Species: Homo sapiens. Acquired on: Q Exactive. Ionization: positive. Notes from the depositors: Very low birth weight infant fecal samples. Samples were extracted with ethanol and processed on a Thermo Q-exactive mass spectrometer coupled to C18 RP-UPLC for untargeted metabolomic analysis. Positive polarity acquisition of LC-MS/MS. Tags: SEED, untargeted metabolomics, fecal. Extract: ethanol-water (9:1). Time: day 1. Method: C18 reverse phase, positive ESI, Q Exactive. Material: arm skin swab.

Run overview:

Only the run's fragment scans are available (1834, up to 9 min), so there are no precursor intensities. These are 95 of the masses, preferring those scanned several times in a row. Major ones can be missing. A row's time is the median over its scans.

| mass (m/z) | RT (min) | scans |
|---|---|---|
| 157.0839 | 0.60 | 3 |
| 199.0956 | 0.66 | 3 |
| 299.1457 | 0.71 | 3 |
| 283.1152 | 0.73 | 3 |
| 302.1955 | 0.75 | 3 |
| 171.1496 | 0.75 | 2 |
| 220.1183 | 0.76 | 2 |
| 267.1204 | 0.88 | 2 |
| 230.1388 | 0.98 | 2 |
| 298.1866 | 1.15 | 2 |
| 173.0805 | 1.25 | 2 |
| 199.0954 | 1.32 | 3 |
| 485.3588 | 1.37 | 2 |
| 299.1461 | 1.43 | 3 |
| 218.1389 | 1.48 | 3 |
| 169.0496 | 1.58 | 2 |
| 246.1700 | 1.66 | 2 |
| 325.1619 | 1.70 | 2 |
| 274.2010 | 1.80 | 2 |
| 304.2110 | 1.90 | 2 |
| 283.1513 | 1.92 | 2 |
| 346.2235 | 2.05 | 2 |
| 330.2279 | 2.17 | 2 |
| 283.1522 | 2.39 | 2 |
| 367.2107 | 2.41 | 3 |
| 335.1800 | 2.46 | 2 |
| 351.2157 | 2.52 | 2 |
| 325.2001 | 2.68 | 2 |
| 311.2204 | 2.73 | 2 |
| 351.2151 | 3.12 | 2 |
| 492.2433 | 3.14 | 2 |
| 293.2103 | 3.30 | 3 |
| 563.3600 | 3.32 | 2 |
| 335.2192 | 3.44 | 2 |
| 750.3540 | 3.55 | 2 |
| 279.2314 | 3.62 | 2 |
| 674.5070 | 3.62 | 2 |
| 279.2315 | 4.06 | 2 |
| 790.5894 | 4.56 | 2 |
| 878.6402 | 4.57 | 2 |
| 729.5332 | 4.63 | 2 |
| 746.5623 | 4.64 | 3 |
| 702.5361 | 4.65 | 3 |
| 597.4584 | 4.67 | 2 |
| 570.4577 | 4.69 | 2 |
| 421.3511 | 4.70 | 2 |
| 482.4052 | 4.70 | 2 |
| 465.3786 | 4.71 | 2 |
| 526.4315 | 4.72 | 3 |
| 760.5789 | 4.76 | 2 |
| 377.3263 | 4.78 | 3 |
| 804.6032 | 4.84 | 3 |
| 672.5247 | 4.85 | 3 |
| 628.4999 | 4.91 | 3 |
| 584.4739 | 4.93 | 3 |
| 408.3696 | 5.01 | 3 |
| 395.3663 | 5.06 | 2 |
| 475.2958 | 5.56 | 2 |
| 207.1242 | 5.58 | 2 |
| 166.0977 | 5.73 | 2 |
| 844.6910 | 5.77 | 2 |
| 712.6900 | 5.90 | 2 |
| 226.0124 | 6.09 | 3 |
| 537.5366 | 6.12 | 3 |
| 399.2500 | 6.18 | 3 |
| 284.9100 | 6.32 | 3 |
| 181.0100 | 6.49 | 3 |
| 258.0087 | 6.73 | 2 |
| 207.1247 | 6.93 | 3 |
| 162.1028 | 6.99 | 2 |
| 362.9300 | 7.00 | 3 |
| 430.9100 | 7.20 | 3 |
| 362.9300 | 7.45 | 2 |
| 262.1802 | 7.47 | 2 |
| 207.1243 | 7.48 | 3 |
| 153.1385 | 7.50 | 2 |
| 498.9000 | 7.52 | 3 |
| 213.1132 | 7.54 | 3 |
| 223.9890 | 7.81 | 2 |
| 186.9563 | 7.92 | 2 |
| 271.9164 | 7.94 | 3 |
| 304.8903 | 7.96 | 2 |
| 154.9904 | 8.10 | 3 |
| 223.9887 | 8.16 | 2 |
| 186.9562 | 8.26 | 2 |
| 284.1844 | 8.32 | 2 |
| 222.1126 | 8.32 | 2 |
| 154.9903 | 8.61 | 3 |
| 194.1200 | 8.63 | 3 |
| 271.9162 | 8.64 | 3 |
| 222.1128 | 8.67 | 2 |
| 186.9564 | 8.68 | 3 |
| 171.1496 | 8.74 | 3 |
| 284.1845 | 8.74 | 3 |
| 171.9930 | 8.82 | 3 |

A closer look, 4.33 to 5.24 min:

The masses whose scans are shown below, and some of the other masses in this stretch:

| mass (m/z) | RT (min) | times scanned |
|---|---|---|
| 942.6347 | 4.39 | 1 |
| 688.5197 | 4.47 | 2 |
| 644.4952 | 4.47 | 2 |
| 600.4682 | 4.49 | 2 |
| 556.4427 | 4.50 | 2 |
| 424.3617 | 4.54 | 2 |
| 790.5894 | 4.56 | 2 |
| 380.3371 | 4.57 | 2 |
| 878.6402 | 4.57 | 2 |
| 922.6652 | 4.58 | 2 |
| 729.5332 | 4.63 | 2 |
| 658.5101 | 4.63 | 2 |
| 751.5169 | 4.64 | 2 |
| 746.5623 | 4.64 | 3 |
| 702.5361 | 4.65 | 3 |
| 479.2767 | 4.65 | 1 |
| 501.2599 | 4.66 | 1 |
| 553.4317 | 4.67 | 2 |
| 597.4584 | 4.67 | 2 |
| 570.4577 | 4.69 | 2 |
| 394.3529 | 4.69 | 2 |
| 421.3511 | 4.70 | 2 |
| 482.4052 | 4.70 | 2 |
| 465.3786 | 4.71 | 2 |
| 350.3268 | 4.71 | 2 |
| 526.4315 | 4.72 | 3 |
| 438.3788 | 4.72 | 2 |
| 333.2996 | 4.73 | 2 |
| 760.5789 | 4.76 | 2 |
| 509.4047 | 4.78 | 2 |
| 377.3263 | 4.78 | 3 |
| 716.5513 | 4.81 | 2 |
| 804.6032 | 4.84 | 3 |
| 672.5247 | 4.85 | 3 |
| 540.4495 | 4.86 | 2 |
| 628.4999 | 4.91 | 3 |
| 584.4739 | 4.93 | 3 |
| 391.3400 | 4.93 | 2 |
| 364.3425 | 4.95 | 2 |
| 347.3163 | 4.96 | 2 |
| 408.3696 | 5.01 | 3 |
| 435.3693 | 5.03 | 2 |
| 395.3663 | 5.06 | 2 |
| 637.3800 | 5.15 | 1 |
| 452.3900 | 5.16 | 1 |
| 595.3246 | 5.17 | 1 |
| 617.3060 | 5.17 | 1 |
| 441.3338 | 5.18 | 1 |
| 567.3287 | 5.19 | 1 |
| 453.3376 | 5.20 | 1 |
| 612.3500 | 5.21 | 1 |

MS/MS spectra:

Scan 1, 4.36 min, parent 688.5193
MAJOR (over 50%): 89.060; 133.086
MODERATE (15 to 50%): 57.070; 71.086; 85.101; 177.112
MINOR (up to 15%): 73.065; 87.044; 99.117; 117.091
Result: Tentatively CCCCCCCCCCCCOCCOCCOCCOCCOCCOCCOCCOCCOCCOCCOCCO or a related isomer (C34H70O12, [M+NH4]+). Estimated probability 0.57.
Annotated peaks:
177.112 C8H17O4+
133.086 C6H13O3+
117.091 C6H13O2+
99.117 C7H15+
89.060 C4H9O2+
87.044 C4H7O2+
85.101 C6H13+
73.065 C4H9O+
71.086 C5H11+
57.070 C4H9+

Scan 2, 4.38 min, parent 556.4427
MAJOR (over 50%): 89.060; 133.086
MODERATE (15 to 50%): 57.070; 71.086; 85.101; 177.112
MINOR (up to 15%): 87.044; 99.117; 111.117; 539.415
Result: Likely Octaethylene glycol monododecyl ether, CCCCCCCCCCCCOCCOCCOCCOCCOCCOCCOCCOCCO or a close isomer (C28H58O9, [M+NH4]+). Estimated probability 0.74. Class: Organooxygen compounds.
Annotated peaks:
539.415 C28H59O9+ loss of NH3
177.112 C8H17O4+
133.086 C6H13O3+
111.117 C8H15+
99.117 C7H15+
89.060 C4H9O2+
87.044 C4H7O2+
85.101 C6H13+
71.086 C5H11+
57.070 C4H9+

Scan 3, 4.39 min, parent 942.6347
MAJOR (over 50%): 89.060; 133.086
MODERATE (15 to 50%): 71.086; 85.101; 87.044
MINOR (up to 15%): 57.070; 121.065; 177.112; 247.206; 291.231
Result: Tentatively CCCCCCCCCc1ccc(OCCOCCOCCOCCOCCOCCOCCOCCOCCOCCOCCOCCOCCOCCOCCOCCO)cc1 or a related isomer (C47H88O17, [M+NH4]+). Estimated probability 0.52.
Ranked candidates for C47H88O17 [M+NH4]+:
CCCCCCCCCc1ccc(OCCOCCOCCOCCOCCOCCOCCOCCOCCOCCOCCOCCOCCOCCOCCOCCO)cc1: 0.37
CCCCCCC(C)(C)c1ccc(OCCOCCOCCOCCOCCOCCOCCOCCOCCOCCOCCOCCOCCOCCOCCOCCO)cc1: 0.07
CCCCCC(C)(CC)c1ccc(OCCOCCOCCOCCOCCOCCOCCOCCOCCOCCOCCOCCOCCOCCOCCOCCO)cc1: 0.06
CCCC(C)(CC(C)C)c1ccc(OCCOCCOCCOCCOCCOCCOCCOCCOCCOCCOCCOCCOCCOCCOCCOCCO)cc1: 0.06
not listed: 0.44
Annotated peaks:
291.231 C19H31O2+
247.206 C17H27O+
177.112 C8H17O4+
133.086 C6H13O3+
121.065 C8H9O+
89.060 C4H9O2+
87.044 C4H7O2+
85.101 C6H13+
71.086 C5H11+
57.070 C4H9+

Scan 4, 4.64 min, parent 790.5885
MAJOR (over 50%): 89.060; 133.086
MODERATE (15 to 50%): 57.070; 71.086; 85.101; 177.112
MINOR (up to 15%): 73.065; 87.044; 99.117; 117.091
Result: C39H84NO14+; most likely C39H80O14 as [M+NH4]+. No structure assigned. Estimated probability 0.90.
Ranked candidates for C39H80O14 [M+NH4]+:
CCCCCCCCCCCCCOCCOCCOCCOCCOCCOCCOCCOCCOCCOCCOCCOCCOCCO: 0.26
CC(C)CCCCCCCCCCOCCOCCOCCOCCOCCOCCOCCOCCOCCOCCOCCOCCOCCO: 0.05
not listed: 0.69
Annotated peaks:
177.112 C8H17O4+
133.086 C6H13O3+
117.091 C6H13O2+
99.117 C7H15+
89.060 C4H9O2+
87.044 C4H7O2+
85.101 C6H13+
73.065 C4H9O+
71.086 C5H11+
57.070 C4H9+

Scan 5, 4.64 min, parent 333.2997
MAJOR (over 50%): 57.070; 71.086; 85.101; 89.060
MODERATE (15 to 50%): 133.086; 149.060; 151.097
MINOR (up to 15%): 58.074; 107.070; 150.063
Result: Tentatively 2-[2-(2-tridecoxyethoxy)ethoxy]ethanol, CCCCCCCCCCCCCOCCOCCOCCO or a related isomer (C19H40O4, [M+H]+). Estimated probability 0.65.
Annotated peaks:
151.097 C6H15O4+
107.070 C4H11O3+
85.101 C6H13+
71.086 C5H11+
57.070 C4H9+

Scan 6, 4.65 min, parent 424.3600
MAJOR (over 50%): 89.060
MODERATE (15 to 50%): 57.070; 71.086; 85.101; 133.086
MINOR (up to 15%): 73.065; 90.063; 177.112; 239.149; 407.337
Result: Tentatively Laureth-5, CCCCCCCCCCCCOCCOCCOCCOCCOCCO or a related isomer (C22H46O6, [M+NH4]+). Estimated probability 0.69.
Annotated peaks:
407.337 C22H47O6+ loss of NH3
239.149 C10H23O6+
85.101 C6H13+
73.065 C4H9O+
71.086 C5H11+
57.070 C4H9+

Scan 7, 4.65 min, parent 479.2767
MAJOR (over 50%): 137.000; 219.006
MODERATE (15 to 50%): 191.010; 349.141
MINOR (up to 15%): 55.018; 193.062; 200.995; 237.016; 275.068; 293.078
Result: Tentative formulas, best first: C23H44O8P+, score 0.46. Low-mass fragments fit 55.018 C3H3O+.

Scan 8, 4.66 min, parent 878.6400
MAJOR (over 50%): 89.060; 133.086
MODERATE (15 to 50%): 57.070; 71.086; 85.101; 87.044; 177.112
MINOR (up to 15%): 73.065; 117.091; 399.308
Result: Tentatively CCCCCCCCCCCCCOCCOCCOCCOCCOCCOCCOCCOCCOCCOCCOCCOCCOCCOCCOCCO or a related isomer (C43H88O16, [M+NH4]+). Estimated probability 0.51.
Ranked candidates for C43H88O16 [M+NH4]+:
CCCCCCCCCCCCCOCCOCCOCCOCCOCCOCCOCCOCCOCCOCCOCCOCCOCCOCCOCCO: 0.28
CC(C)CCCCCCCCCCOCCOCCOCCOCCOCCOCCOCCOCCOCCOCCOCCOCCOCCOCCOCCO: 0.07
not listed: 0.65
Annotated peaks:
399.308 C23H43O5+
177.112 C8H17O4+
133.086 C6H13O3+
117.091 C6H13O2+
89.060 C4H9O2+
87.044 C4H7O2+
85.101 C6H13+
73.065 C4H9O+
71.086 C5H11+
57.070 C4H9+

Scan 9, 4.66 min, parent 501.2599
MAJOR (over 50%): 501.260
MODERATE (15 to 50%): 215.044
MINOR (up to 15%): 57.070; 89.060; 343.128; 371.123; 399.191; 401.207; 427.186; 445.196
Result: Tentative formulas, best first: C27H37N2O7+, score 0.16. Losses from the precursor: C4H8 to 445.196. Low-mass fragments fit 89.060 C4H9O2+, 57.070 C4H9+.

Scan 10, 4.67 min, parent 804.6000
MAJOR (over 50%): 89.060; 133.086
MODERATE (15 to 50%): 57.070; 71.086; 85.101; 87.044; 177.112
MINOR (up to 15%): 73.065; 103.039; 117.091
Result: Tentatively CCCCCCCCCCCCCCOCCOCCOCCOCCOCCOCCOCCOCCOCCOCCOCCOCCOCCO or a related isomer (C40H82O14, [M+NH4]+). Estimated probability 0.52.
Annotated peaks:
177.112 C8H17O4+
133.086 C6H13O3+
117.091 C6H13O2+
103.039 C4H7O3+
89.060 C4H9O2+
87.044 C4H7O2+
85.101 C6H13+
73.065 C4H9O+
71.086 C5H11+
57.070 C4H9+

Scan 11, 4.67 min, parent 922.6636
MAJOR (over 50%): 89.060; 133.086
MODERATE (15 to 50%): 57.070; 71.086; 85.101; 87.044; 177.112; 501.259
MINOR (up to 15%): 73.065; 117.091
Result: Tentatively CCCCCCCCCCCCCOCCOCCOCCOCCOCCOCCOCCOCCOCCOCCOCCOCCOCCOCCOCCOCCO or a related isomer (C45H92O17, [M+NH4]+). A better scan would help confirm this. Estimated probability 0.50.
Ranked candidates for C45H92O17 [M+NH4]+:
CCCCCCCCCCCCCOCCOCCOCCOCCOCCOCCOCCOCCOCCOCCOCCOCCOCCOCCOCCOCCO: 0.27
CC(C)CCCCCCCCCCOCCOCCOCCOCCOCCOCCOCCOCCOCCOCCOCCOCCOCCOCCOCCOCCO: 0.07
not listed: 0.66
Annotated peaks:
177.112 C8H17O4+
133.086 C6H13O3+
117.091 C6H13O2+
89.060 C4H9O2+
87.044 C4H7O2+
85.101 C6H13+
73.065 C4H9O+
71.086 C5H11+
57.070 C4H9+

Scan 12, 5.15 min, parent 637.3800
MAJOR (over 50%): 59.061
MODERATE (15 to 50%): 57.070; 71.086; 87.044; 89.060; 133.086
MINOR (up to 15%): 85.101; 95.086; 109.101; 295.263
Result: Tentative composition C30H58N2O10P+. This ion alone may not settle the call. Estimated probability 0.51.
Annotated peaks:
295.263 C19H35O2+
133.086 C6H13O3+
109.101 C8H13+
95.086 C7H11+
89.060 C4H9O2+
87.044 C4H7O2+
85.101 C6H13+
71.086 C5H11+
59.061 C2H7N2+
57.070 C4H9+

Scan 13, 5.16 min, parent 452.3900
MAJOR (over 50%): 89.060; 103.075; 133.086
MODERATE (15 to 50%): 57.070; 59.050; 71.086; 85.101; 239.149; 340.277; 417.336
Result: Tentative composition C31H50NO+. This ion alone may not settle the call. Much of the strong signal is not assigned to this ion.

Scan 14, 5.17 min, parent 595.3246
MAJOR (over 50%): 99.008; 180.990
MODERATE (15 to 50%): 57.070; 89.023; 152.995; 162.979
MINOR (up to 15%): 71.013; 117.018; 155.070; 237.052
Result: Tentative composition C28H52O11P+. Estimated probability 0.65.
Annotated peaks:
237.052 C8H14O6P+
180.990 C4H6O6P+
162.979 C4H4O5P+
155.070 C8H11O3+
152.995 C3H6O5P+
117.018 C4H5O4+
99.008 C4H3O3+
89.023 C3H5O3+
71.013 C3H3O2+
57.070 C4H9+

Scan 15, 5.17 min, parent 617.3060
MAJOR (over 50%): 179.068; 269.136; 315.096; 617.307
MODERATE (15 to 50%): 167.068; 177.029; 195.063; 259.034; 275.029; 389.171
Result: No annotation.

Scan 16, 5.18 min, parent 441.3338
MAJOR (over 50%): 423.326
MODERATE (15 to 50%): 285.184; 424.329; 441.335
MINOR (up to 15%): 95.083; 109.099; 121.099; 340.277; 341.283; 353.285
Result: Composition C29H45O3+; not identified further. A better scan would help confirm this. Estimated probability 0.93.
Annotated peaks:
441.335 C29H45O3+ precursor
423.326 C29H43O2+ loss of H2O
353.285 C25H37O+ loss of C4H8O2
341.283 C24H37O+
340.277 C24H36O+•
285.184 C19H25O2+

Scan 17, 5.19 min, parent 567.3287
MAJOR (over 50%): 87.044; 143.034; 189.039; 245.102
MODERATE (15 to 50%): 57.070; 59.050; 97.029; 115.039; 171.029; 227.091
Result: Tentative formulas, best first: C27H52O10P+, score 0.12; C34H47O7+, score 0.10. Low-mass fragments fit 115.039 C5H7O3+, 87.044 C4H7O2+, 59.050 C3H7O+, 57.070 C4H9+.

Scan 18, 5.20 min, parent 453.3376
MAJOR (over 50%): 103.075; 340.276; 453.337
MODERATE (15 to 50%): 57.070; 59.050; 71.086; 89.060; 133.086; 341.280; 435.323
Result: Composition C30H45O3+; not identified further. A better scan would help confirm this. Estimated probability 0.94.
Annotated peaks:
453.337 C30H45O3+ precursor
435.323 C30H43O2+ loss of H2O
340.276 C24H36O+•
103.075 C5H11O2+
71.086 C5H11+
59.050 C3H7O+
57.070 C4H9+

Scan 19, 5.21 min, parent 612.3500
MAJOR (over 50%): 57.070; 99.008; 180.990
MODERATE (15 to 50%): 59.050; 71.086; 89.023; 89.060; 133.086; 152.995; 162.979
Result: Tentative formulas, best first: C28H55NO11P+, score 0.29. Low-mass fragments fit 99.008 C4H3O3+, 89.060 C4H9O2+, 89.023 C3H5O3+, 71.086 C5H11+, 59.050 C3H7O+, 57.070 C4H9+.

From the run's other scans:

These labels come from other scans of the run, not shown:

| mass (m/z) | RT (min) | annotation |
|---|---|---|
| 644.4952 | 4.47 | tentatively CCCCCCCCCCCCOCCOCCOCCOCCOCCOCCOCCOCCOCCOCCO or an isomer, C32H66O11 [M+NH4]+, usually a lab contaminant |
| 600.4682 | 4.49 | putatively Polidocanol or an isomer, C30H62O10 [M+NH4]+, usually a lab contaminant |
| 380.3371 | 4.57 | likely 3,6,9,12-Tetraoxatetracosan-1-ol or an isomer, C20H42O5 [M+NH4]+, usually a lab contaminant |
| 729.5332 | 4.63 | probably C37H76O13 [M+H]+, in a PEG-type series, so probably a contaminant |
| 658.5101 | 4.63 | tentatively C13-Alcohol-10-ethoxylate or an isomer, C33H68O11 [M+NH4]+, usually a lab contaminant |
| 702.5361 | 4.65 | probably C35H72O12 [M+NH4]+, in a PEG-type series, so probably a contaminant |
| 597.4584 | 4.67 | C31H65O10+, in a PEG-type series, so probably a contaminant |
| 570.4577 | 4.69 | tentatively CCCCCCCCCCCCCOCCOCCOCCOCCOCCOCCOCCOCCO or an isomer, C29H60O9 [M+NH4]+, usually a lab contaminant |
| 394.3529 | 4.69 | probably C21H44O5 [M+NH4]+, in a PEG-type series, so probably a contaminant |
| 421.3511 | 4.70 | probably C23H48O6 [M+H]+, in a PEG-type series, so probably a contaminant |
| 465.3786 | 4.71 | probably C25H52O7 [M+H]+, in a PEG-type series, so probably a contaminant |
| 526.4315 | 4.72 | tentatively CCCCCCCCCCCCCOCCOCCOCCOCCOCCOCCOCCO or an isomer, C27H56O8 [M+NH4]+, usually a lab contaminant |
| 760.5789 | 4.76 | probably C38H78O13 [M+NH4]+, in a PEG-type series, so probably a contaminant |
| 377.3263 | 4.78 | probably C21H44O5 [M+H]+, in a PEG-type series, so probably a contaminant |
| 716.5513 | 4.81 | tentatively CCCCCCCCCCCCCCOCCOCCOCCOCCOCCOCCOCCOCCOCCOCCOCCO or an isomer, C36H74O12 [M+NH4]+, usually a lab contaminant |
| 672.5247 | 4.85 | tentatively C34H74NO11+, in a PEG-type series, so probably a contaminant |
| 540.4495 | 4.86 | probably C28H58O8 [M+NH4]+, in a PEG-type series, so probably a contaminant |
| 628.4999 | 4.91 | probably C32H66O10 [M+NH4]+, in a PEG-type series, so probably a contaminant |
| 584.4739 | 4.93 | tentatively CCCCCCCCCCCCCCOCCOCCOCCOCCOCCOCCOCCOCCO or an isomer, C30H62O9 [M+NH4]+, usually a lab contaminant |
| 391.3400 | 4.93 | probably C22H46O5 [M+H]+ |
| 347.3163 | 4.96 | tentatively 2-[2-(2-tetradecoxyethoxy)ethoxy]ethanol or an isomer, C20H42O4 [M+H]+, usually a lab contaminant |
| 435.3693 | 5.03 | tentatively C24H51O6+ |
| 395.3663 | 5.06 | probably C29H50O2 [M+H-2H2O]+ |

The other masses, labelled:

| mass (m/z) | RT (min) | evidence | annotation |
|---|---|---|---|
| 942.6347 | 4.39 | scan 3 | tentatively CCCCCCCCCc1ccc(OCCOCCOCCOCCOCCOCCOCCOCCOCCOCCOCCOCCOCCOCCOCCOCCO)cc1 or an isomer, C47H88O17 [M+NH4]+, usually a lab contaminant |
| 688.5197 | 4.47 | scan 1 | tentatively CCCCCCCCCCCCOCCOCCOCCOCCOCCOCCOCCOCCOCCOCCOCCO or an isomer, C34H70O12 [M+NH4]+, usually a lab contaminant |
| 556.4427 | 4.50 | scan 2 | likely Octaethylene glycol monododecyl ether or an isomer, C28H58O9 [M+NH4]+, usually a lab contaminant |
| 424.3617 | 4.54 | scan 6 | tentatively Laureth-5 or an isomer, C22H46O6 [M+NH4]+, usually a lab contaminant |
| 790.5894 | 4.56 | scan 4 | probably C39H80O14 [M+NH4]+, in a PEG-type series, so probably a contaminant |
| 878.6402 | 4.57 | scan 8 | tentatively CCCCCCCCCCCCCOCCOCCOCCOCCOCCOCCOCCOCCOCCOCCOCCOCCOCCOCCOCCO or an isomer, C43H88O16 [M+NH4]+, usually a lab contaminant |
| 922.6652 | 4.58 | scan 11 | tentatively CCCCCCCCCCCCCOCCOCCOCCOCCOCCOCCOCCOCCOCCOCCOCCOCCOCCOCCOCCOCCO or an isomer, C45H92O17 [M+NH4]+, usually a lab contaminant |
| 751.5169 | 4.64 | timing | probably [M+Na]+ of the molecule that gives 729.5332 (C37H76O13), in a PEG-type series, so probably a contaminant |
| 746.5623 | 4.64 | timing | probably [M+NH4]+ of the molecule that gives 729.5332 (C37H76O13), in a PEG-type series, so probably a contaminant |
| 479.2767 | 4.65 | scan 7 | not assigned |
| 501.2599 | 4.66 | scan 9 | not assigned |
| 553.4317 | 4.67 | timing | probably [M+H]+ of the molecule that gives 570.4577 (tentatively CCCCCCCCCCCCCOCCOCCOCCOCCOCCOCCOCCOCCO or an isomer), usually a lab contaminant |
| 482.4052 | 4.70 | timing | probably [M+NH4]+ of the molecule that gives 465.3786 (C25H52O7), in a PEG-type series, so probably a contaminant |
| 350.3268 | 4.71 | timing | probably [M+NH4]+ of the molecule that gives 333.2996 (tentatively 2-[2-(2-tridecoxyethoxy)ethoxy]ethanol or an isomer), usually a lab contaminant |
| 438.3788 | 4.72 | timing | probably [M+NH4]+ of the molecule that gives 421.3511 (C23H48O6), in a PEG-type series, so probably a contaminant |
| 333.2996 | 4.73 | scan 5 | tentatively 2-[2-(2-tridecoxyethoxy)ethoxy]ethanol or an isomer, C19H40O4 [M+H]+, usually a lab contaminant |
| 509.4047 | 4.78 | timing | probably [M+H]+ of the molecule that gives 526.4315 (tentatively CCCCCCCCCCCCCOCCOCCOCCOCCOCCOCCOCCO or an isomer), usually a lab contaminant |
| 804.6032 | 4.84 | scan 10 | tentatively CCCCCCCCCCCCCCOCCOCCOCCOCCOCCOCCOCCOCCOCCOCCOCCOCCOCCO or an isomer, C40H82O14 [M+NH4]+, usually a lab contaminant |
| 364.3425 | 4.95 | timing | probably [M+NH4]+ of the molecule that gives 347.3163 (tentatively 2-[2-(2-tetradecoxyethoxy)ethoxy]ethanol or an isomer), usually a lab contaminant |
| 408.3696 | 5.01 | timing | probably [M+NH4]+ of the molecule that gives 391.3400 (C22H46O5) |
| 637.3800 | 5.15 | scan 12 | tentatively C30H58N2O10P+ |
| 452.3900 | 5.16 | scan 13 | tentatively C31H50NO+ (the spectrum may be mixed) |
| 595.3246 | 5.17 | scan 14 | tentatively C28H52O11P+ |
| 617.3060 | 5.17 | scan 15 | not assigned |
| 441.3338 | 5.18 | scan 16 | probably C29H45O3+ |
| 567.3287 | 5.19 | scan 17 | not assigned |
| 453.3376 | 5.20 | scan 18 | probably C30H45O3+ |
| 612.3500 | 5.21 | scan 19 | not assigned |

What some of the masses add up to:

- At 4.63 min, 3 masses probably come from one molecule, C37H76O13, in a PEG-type series, so probably a contaminant: 729.5332 [M+H]+, 751.5169 [M+Na]+ and 746.5623 [M+NH4]+.
- At 4.69 min, 2 masses probably come from one molecule, tentatively CCCCCCCCCCCCCOCCOCCOCCOCCOCCOCCOCCOCCO or an isomer (C29H60O9), usually a lab contaminant: 570.4577 [M+NH4]+ and 553.4317 [M+H]+.
- At 4.70 min, 2 masses probably come from one molecule, C23H48O6, in a PEG-type series, so probably a contaminant: 421.3511 [M+H]+ and 438.3788 [M+NH4]+.
- At 4.71 min, 2 masses probably come from one molecule, C25H52O7, in a PEG-type series, so probably a contaminant: 465.3786 [M+H]+ and 482.4052 [M+NH4]+.
- At 4.72 min, 2 masses probably come from one molecule, tentatively CCCCCCCCCCCCCOCCOCCOCCOCCOCCOCCOCCO or an isomer (C27H56O8), usually a lab contaminant: 526.4315 [M+NH4]+ and 509.4047 [M+H]+.
- At 4.73 min, 2 masses probably come from one molecule, tentatively 2-[2-(2-tridecoxyethoxy)ethoxy]ethanol or an isomer (C19H40O4), usually a lab contaminant: 333.2996 [M+H]+ and 350.3268 [M+NH4]+.
- At 4.93 min, 2 masses probably come from one molecule, C22H46O5: 391.3400 [M+H]+ and 408.3696 [M+NH4]+.
- At 4.96 min, 2 masses probably come from one molecule, tentatively 2-[2-(2-tetradecoxyethoxy)ethoxy]ethanol or an isomer (C20H42O4), usually a lab contaminant: 347.3163 [M+H]+ and 364.3425 [M+NH4]+.